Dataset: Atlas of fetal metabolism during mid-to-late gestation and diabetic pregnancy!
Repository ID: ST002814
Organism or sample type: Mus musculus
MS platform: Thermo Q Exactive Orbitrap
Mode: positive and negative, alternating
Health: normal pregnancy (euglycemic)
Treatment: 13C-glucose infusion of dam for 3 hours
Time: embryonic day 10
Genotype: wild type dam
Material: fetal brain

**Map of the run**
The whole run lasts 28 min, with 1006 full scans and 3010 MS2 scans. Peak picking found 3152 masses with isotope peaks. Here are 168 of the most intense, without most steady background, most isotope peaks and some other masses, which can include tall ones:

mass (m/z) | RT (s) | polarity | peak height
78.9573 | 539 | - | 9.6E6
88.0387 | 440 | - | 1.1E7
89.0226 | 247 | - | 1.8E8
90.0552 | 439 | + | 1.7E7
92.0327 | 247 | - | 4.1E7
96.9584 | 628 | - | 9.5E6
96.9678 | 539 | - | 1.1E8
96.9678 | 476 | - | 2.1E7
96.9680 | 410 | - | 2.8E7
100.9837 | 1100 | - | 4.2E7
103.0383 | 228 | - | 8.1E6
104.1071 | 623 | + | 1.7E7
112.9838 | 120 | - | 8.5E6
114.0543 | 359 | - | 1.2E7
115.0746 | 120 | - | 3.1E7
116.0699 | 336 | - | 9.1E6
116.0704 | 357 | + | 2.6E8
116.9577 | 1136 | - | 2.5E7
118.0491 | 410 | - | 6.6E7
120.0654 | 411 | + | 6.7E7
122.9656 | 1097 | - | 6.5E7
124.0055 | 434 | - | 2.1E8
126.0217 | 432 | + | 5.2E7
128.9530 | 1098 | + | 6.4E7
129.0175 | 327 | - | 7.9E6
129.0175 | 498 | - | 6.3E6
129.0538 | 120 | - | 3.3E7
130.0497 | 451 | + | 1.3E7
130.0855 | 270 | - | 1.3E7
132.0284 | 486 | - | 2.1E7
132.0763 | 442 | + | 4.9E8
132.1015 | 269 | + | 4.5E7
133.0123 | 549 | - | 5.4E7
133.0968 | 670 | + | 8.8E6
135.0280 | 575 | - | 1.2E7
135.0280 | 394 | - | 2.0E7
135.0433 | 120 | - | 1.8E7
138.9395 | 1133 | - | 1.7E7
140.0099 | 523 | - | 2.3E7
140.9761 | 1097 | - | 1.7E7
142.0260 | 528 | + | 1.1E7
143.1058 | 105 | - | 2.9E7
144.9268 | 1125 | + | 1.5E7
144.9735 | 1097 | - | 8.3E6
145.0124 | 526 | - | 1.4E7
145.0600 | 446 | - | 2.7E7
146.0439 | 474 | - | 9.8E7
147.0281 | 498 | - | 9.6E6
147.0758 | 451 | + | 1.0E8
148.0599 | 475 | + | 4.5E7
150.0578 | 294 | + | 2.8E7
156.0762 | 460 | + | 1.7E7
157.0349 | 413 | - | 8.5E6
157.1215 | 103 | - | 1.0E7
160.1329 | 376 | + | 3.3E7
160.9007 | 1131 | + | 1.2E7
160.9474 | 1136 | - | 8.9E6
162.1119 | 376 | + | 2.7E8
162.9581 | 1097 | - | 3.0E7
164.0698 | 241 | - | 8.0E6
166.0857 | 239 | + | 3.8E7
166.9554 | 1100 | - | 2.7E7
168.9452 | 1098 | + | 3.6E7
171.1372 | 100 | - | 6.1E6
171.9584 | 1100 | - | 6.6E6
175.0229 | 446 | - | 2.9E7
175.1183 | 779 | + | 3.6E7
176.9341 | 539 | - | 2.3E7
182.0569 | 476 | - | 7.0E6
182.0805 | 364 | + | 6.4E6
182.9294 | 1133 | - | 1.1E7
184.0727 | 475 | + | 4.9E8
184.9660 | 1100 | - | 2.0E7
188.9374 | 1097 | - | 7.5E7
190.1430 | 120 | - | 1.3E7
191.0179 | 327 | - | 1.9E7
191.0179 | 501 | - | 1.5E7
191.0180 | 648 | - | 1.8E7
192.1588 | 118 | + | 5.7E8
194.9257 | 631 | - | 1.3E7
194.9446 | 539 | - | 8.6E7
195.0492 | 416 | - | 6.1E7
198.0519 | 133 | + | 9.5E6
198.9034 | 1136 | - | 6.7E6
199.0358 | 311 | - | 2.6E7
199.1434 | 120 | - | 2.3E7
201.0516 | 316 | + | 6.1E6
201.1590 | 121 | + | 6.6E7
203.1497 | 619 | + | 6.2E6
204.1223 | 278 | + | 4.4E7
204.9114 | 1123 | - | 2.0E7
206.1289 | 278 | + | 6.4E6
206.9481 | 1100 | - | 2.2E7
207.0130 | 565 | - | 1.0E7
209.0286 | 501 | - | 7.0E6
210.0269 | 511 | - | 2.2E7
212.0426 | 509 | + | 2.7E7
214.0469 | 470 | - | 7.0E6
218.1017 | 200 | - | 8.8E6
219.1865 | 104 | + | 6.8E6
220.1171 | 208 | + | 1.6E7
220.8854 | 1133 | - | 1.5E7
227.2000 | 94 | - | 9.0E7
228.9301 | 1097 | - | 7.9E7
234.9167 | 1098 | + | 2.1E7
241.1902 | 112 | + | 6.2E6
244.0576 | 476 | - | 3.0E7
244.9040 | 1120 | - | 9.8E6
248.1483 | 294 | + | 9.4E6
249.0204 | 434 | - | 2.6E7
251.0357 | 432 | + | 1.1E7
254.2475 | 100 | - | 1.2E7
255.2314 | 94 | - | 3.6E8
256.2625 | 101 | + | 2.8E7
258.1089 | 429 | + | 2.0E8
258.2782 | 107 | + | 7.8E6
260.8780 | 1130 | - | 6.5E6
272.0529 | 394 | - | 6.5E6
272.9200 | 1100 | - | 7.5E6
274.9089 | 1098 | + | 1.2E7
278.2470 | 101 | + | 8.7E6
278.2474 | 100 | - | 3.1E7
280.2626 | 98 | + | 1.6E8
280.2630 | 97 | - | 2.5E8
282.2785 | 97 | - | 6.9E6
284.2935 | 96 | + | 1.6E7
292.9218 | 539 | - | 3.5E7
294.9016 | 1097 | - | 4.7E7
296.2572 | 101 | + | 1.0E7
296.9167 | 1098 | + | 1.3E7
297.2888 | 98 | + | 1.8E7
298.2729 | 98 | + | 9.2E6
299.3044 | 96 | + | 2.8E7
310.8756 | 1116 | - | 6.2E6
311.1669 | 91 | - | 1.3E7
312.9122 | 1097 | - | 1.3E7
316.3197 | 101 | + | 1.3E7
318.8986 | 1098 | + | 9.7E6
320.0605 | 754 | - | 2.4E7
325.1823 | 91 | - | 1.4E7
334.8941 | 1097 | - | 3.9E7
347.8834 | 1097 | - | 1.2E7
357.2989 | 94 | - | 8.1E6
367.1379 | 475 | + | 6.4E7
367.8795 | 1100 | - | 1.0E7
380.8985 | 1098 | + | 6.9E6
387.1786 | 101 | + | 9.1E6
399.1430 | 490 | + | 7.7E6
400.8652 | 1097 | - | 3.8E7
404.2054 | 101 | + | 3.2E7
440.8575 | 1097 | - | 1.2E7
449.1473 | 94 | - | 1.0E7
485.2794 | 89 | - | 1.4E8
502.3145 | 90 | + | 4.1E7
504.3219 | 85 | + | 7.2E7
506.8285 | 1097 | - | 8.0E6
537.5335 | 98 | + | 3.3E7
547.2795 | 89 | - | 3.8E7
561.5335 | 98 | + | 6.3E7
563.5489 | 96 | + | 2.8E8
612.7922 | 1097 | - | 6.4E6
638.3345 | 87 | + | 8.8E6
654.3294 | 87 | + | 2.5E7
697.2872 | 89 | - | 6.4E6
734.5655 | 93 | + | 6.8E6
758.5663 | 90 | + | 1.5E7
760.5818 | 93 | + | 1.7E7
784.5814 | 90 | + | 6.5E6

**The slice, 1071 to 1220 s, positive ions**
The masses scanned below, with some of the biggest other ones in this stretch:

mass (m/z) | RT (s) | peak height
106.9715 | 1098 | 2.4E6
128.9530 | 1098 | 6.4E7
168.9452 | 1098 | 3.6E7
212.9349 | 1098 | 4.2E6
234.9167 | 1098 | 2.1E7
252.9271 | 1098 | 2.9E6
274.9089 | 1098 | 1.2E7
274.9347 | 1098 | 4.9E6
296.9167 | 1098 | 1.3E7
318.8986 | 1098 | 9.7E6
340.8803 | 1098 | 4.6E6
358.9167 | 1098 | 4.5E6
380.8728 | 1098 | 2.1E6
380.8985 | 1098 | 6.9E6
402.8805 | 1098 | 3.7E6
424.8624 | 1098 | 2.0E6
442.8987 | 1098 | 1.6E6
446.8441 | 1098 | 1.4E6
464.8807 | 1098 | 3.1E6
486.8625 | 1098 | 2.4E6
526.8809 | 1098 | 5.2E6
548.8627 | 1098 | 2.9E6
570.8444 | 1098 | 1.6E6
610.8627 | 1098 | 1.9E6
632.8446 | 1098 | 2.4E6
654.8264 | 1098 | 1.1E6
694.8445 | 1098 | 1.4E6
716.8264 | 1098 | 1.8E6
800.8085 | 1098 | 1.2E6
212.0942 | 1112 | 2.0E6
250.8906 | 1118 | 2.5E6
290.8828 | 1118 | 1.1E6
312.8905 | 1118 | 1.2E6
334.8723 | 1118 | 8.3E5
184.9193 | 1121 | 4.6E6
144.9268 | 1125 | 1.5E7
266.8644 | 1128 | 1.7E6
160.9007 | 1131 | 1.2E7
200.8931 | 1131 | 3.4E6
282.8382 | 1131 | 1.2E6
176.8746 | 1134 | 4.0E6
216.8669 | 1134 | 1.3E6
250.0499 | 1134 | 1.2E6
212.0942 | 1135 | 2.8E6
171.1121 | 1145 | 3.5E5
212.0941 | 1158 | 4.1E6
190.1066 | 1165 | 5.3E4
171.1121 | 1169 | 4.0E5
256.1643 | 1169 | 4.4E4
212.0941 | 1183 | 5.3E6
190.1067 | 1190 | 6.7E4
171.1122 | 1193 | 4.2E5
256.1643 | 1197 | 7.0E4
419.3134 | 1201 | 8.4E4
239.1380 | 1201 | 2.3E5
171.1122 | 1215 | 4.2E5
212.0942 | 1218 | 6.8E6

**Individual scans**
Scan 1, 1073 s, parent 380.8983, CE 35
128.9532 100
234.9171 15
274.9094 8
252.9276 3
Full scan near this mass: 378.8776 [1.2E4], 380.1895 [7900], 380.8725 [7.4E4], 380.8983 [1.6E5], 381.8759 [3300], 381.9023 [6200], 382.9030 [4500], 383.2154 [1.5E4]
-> Reads as inorganic or metal-containing ion.

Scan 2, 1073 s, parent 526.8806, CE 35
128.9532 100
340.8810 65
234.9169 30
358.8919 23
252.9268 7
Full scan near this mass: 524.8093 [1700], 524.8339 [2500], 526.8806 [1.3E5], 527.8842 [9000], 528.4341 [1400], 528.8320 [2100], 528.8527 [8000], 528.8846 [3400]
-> Reads as inorganic or metal-containing ion.

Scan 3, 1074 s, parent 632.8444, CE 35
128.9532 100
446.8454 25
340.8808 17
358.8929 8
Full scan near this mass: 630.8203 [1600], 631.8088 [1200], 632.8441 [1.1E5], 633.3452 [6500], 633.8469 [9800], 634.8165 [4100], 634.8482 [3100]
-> Reads as inorganic or metal-containing ion.

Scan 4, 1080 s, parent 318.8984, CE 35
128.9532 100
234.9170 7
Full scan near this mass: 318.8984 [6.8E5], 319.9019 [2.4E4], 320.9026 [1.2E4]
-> Reads as inorganic or metal-containing ion.

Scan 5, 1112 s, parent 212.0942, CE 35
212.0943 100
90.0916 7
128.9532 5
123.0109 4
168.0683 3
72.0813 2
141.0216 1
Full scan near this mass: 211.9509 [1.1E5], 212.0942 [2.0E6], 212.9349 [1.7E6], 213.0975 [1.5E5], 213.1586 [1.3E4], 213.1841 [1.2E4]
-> Composition C7H18NO4S+; not identified further. Likely class: Organic sulfonic acids and derivatives.
Peak formulas, by exact mass: 72.0813 = C4H10N+ | 90.0916 = C4H12NO+ | 123.0109 = C3H7O3S+ loss of C4H11NO | 141.0216 = C3H9O4S+ loss of C4H9N | 168.0683 = C5H14NO3S+ loss of C2H4O | 212.0943 = C7H18NO4S+ precursor

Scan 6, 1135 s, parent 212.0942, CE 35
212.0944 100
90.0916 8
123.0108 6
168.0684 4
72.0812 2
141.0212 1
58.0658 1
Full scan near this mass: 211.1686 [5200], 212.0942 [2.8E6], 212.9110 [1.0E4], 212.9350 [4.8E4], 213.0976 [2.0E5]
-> Composition C7H18NO4S+; not identified further. Likely class: Organic sulfonic acids and derivatives.
Peak formulas, by exact mass: 58.0658 = C3H8N+ | 72.0812 = C4H10N+ | 90.0916 = C4H12NO+ | 123.0108 = C3H7O3S+ loss of C4H11NO | 141.0212 = C3H9O4S+ loss of C4H9N | 168.0684 = C5H14NO3S+ loss of C2H4O | 212.0944 = C7H18NO4S+ precursor

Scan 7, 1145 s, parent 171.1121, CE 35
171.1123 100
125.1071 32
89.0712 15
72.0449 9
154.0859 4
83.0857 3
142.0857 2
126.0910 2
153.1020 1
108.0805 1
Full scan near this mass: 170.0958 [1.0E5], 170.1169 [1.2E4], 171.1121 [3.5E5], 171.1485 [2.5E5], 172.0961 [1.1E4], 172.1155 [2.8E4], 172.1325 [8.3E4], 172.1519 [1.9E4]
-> Composition C8H15N2O2+; not identified further.
Peak formulas, by exact mass: 72.0449 = C3H6NO+ loss of C5H9NO | 83.0857 = C6H11+ loss of C2H4N2O2 | 89.0712 = C3H9N2O+ loss of C5H6O | 125.1071 = C7H13N2+ loss of CH2O2 | 126.0910 = C7H12NO+ loss of CH3NO | 142.0857 = C7H12NO2+ loss of CH3N | 153.1020 = C8H13N2O+ loss of H2O | 154.0859 = C8H12NO2+ loss of NH3 | 171.1123 = C8H15N2O2+ precursor
Structure candidates for C8H14N2O2 [M+H]+, most likely first: 1,5-diazecane-2,6-dione, O=C1CCCCNC(=O)CCN1 (0.10) | something else (0.90)

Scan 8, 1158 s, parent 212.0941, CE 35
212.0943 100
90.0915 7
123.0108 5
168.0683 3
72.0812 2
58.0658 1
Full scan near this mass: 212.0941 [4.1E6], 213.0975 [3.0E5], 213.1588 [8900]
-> Composition C7H18NO4S+; not identified further. Likely class: Organic sulfonic acids and derivatives.
Peak formulas, by exact mass: 58.0658 = C3H8N+ | 72.0812 = C4H10N+ | 90.0915 = C4H12NO+ | 123.0108 = C3H7O3S+ loss of C4H11NO | 168.0683 = C5H14NO3S+ loss of C2H4O | 212.0943 = C7H18NO4S+ precursor

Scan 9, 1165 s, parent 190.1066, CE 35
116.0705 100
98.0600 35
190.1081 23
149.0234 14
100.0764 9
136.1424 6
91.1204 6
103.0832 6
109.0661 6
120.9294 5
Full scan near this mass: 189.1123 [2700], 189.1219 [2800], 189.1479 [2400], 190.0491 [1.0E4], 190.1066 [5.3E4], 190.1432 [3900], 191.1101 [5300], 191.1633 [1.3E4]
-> Composition C8H16NO4+; not identified further. Likely class: Carboxylic acids and derivatives.
Peak formulas, by exact mass: 98.0600 = C5H8NO+ loss of C3H8O3 | 100.0764 = C5H10NO+ loss of C3H6O3 | 116.0705 = C5H10NO2+ loss of C3H6O2 | 190.1081 = C8H16NO4+ precursor

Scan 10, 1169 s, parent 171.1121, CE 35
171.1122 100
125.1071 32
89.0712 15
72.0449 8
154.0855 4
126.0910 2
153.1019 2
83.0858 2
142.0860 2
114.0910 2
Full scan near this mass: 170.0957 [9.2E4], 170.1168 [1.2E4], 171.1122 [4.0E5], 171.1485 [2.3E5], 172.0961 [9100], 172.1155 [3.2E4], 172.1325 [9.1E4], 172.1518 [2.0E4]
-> Composition C8H15N2O2+; not identified further.
Peak formulas, by exact mass: 72.0449 = C3H6NO+ loss of C5H9NO | 83.0858 = C6H11+ loss of C2H4N2O2 | 89.0712 = C3H9N2O+ loss of C5H6O | 114.0910 = C6H12NO+ loss of C2H3NO | 125.1071 = C7H13N2+ loss of CH2O2 | 126.0910 = C7H12NO+ loss of CH3NO | 142.0860 = C7H12NO2+ loss of CH3N | 153.1019 = C8H13N2O+ loss of H2O | 154.0855 = C8H12NO2+ loss of NH3 | 171.1122 = C8H15N2O2+ precursor
Structure candidates for C8H14N2O2 [M+H]+, most likely first: 1,5-diazecane-2,6-dione, O=C1CCCCNC(=O)CCN1 (0.10) | something else (0.90)

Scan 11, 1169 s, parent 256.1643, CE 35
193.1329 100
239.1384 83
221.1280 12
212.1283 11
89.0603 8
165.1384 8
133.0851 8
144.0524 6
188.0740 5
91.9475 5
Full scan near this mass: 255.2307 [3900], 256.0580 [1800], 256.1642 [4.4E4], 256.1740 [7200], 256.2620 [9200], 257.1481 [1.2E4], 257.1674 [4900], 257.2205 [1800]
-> Likely formula C12H18N2O3 ([M+NH4]+, ion C12H22N3O3+).
Peak formulas, by exact mass: 165.1384 = C10H17N2+ loss of C2H5NO3 | 193.1329 = C11H17N2O+ loss of CH5NO2 | 212.1283 = C11H18NO3+ loss of CH4N2 | 221.1280 = C12H17N2O2+ loss of H2O + NH3 | 239.1384 = C12H19N2O3+ loss of NH3

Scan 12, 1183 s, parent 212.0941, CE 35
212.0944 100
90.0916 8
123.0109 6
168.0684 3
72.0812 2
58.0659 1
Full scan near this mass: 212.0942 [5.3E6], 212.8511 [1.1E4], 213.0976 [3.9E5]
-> Composition C7H18NO4S+; not identified further. Likely class: Organic sulfonic acids and derivatives.
Peak formulas, by exact mass: 58.0659 = C3H8N+ | 72.0812 = C4H10N+ | 90.0916 = C4H12NO+ | 123.0109 = C3H7O3S+ loss of C4H11NO | 168.0684 = C5H14NO3S+ loss of C2H4O | 212.0944 = C7H18NO4S+ precursor

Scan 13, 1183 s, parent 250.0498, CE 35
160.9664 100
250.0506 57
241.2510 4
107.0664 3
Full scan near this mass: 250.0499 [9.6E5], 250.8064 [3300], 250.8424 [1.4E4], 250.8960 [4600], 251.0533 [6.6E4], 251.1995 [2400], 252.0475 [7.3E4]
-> Composition C7H17KNO4S+; not identified further. This ion alone may not settle the call.
Peak formulas, by exact mass: 160.9664 = C3H6KO3S+ loss of C4H11NO | 250.0506 = C7H17KNO4S+ precursor

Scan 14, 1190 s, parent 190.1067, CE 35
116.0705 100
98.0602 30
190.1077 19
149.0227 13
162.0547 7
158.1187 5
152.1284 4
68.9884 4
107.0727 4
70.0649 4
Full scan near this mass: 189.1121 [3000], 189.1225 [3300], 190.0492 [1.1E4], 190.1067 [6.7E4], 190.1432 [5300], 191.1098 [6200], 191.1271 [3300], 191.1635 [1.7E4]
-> Composition C8H16NO4+; not identified further. Likely class: Carboxylic acids and derivatives.
Peak formulas, by exact mass: 98.0602 = C5H8NO+ loss of C3H8O3 | 116.0705 = C5H10NO2+ loss of C3H6O2 | 190.1077 = C8H16NO4+ precursor

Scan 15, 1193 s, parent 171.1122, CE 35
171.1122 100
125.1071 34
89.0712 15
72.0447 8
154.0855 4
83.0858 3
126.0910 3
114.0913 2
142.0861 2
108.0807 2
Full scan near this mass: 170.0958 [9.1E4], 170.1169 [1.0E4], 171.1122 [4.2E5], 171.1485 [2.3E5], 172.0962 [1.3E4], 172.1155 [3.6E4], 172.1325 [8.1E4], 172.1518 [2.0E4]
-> Composition C8H15N2O2+; not identified further.
Peak formulas, by exact mass: 72.0447 = C3H6NO+ loss of C5H9NO | 83.0858 = C6H11+ loss of C2H4N2O2 | 89.0712 = C3H9N2O+ loss of C5H6O | 108.0807 = C7H10N+ loss of CH5NO2 | 114.0913 = C6H12NO+ loss of C2H3NO | 125.1071 = C7H13N2+ loss of CH2O2 | 126.0910 = C7H12NO+ loss of CH3NO | 142.0861 = C7H12NO2+ loss of CH3N | 154.0855 = C8H12NO2+ loss of NH3 | 171.1122 = C8H15N2O2+ precursor
Structure candidates for C8H14N2O2 [M+H]+, most likely first: 1,5-diazecane-2,6-dione, O=C1CCCCNC(=O)CCN1 (0.10) | something else (0.90)

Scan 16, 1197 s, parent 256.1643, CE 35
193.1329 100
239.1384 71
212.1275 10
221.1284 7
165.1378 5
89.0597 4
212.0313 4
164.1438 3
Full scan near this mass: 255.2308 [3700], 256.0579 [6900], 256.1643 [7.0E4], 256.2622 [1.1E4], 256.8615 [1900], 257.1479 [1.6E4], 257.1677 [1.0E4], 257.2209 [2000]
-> Likely formula C12H18N2O3 ([M+NH4]+, ion C12H22N3O3+).
Peak formulas, by exact mass: 165.1378 = C10H17N2+ loss of C2H5NO3 | 193.1329 = C11H17N2O+ loss of CH5NO2 | 212.1275 = C11H18NO3+ loss of CH4N2 | 221.1284 = C12H17N2O2+ loss of H2O + NH3 | 239.1384 = C12H19N2O3+ loss of NH3

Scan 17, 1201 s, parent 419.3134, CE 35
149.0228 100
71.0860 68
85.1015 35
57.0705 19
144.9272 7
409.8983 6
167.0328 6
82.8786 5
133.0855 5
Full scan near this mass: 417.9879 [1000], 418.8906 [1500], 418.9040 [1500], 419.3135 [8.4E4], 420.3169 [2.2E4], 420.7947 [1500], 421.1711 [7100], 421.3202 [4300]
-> Precursor ion composition C26H43O4+; no structure assigned.
Peak formulas, by exact mass: 57.0705 = C4H9+ | 71.0860 = C5H11+ | 85.1015 = C6H13+ | 149.0228 = C8H5O3+ | 167.0328 = C8H7O4+

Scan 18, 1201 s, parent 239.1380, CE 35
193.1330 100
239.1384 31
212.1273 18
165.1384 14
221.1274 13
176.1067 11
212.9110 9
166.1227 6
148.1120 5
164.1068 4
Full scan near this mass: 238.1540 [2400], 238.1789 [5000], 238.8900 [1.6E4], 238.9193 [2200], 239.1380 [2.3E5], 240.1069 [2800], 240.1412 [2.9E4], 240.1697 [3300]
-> Composition C12H19N2O3+; not identified further. Likely class: Carboxylic acids and derivatives.
Peak formulas, by exact mass: 148.1120 = C10H14N+ loss of C2H5NO3 | 164.1068 = C10H14NO+ loss of C2H5NO2 | 165.1384 = C10H17N2+ loss of C2H2O3 | 166.1227 = C10H16NO+ loss of C2H3NO2 | 176.1067 = C11H14NO+ loss of CH5NO2 | 193.1330 = C11H17N2O+ loss of CH2O2 | 212.1273 = C11H18NO3+ loss of HCN | 221.1274 = C12H17N2O2+ loss of H2O | 239.1384 = C12H19N2O3+ precursor

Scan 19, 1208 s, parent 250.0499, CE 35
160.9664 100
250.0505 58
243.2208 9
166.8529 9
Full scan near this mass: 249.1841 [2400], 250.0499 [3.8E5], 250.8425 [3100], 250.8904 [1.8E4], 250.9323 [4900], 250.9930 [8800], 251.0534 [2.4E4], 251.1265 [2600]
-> Composition C7H17KNO4S+; not identified further. This ion alone may not settle the call.
Peak formulas, by exact mass: 160.9664 = C3H6KO3S+ loss of C4H11NO | 250.0505 = C7H17KNO4S+ precursor

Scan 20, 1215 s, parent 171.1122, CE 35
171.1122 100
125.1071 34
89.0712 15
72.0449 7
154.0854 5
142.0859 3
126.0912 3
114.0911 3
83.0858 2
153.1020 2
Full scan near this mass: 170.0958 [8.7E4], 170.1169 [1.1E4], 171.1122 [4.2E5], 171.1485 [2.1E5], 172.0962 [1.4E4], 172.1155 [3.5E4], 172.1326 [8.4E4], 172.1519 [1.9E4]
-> Composition C8H15N2O2+; not identified further.
Peak formulas, by exact mass: 72.0449 = C3H6NO+ loss of C5H9NO | 83.0858 = C6H11+ loss of C2H4N2O2 | 89.0712 = C3H9N2O+ loss of C5H6O | 114.0911 = C6H12NO+ loss of C2H3NO | 125.1071 = C7H13N2+ loss of CH2O2 | 126.0912 = C7H12NO+ loss of CH3NO | 142.0859 = C7H12NO2+ loss of CH3N | 153.1020 = C8H13N2O+ loss of H2O | 154.0854 = C8H12NO2+ loss of NH3 | 171.1122 = C8H15N2O2+ precursor
Structure candidates for C8H14N2O2 [M+H]+, most likely first: 1,5-diazecane-2,6-dione, O=C1CCCCNC(=O)CCN1 (0.10) | something else (0.90)

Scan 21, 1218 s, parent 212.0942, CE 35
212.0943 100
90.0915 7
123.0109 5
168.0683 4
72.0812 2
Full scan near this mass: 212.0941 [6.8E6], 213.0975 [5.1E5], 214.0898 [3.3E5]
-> Composition C7H18NO4S+; not identified further. Likely class: Organic sulfonic acids and derivatives.
Peak formulas, by exact mass: 72.0812 = C4H10N+ | 90.0915 = C4H12NO+ | 123.0109 = C3H7O3S+ loss of C4H11NO | 168.0683 = C5H14NO3S+ loss of C2H4O | 212.0943 = C7H18NO4S+ precursor

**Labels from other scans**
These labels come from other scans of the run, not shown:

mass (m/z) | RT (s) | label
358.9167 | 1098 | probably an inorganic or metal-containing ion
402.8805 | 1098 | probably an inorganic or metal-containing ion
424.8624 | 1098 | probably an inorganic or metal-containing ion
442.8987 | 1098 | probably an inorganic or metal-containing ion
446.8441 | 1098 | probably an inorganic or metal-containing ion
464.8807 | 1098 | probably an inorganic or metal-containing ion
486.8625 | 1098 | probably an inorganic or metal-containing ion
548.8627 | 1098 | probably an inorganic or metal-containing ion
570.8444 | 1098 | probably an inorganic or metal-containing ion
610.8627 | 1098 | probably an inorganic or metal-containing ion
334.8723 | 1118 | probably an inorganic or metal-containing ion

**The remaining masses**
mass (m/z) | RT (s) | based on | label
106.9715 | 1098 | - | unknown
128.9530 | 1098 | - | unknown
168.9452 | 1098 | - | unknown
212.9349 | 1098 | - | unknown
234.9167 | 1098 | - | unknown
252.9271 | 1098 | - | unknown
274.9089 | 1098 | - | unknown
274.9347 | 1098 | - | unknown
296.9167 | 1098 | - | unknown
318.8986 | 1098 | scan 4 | probably an inorganic or metal-containing ion
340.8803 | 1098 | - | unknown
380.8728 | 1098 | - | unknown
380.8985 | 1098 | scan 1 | probably an inorganic or metal-containing ion
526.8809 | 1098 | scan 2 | probably an inorganic or metal-containing ion
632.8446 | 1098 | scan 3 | probably an inorganic or metal-containing ion
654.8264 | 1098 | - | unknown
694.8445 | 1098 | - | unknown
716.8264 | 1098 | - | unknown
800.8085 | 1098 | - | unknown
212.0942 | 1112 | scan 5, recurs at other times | C7H18NO4S+ (perhaps background, or a peak's tail)
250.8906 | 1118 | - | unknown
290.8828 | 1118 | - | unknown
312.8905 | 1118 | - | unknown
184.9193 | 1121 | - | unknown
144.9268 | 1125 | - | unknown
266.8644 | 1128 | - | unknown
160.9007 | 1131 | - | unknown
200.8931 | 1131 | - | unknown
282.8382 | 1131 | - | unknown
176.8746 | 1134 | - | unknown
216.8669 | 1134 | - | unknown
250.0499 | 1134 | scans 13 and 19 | probably C7H17KNO4S+
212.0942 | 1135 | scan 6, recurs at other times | C7H18NO4S+ (perhaps background, or a peak's tail)
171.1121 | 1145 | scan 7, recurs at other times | C8H15N2O2+ (perhaps background, or a peak's tail)
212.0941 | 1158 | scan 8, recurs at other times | C7H18NO4S+ (perhaps background, or a peak's tail)
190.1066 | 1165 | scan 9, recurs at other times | C8H16NO4+ (perhaps background, or a peak's tail)
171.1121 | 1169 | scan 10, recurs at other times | C8H15N2O2+ (perhaps background, or a peak's tail)
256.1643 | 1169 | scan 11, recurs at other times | probably C12H18N2O3 [M+NH4]+ (perhaps background, or a peak's tail)
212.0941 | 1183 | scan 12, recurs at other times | C7H18NO4S+ (perhaps background, or a peak's tail)
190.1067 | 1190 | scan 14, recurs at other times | C8H16NO4+ (perhaps background, or a peak's tail)
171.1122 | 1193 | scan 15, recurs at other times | C8H15N2O2+ (perhaps background, or a peak's tail)
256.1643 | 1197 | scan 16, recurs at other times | probably C12H18N2O3 [M+NH4]+ (perhaps background, or a peak's tail)
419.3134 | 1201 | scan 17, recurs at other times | C26H43O4+ (perhaps background, or a peak's tail)
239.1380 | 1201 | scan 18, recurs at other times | C12H19N2O3+ (perhaps background, or a peak's tail)
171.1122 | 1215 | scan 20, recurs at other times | C8H15N2O2+ (perhaps background, or a peak's tail)
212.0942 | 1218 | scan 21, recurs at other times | C7H18NO4S+ (perhaps background, or a peak's tail)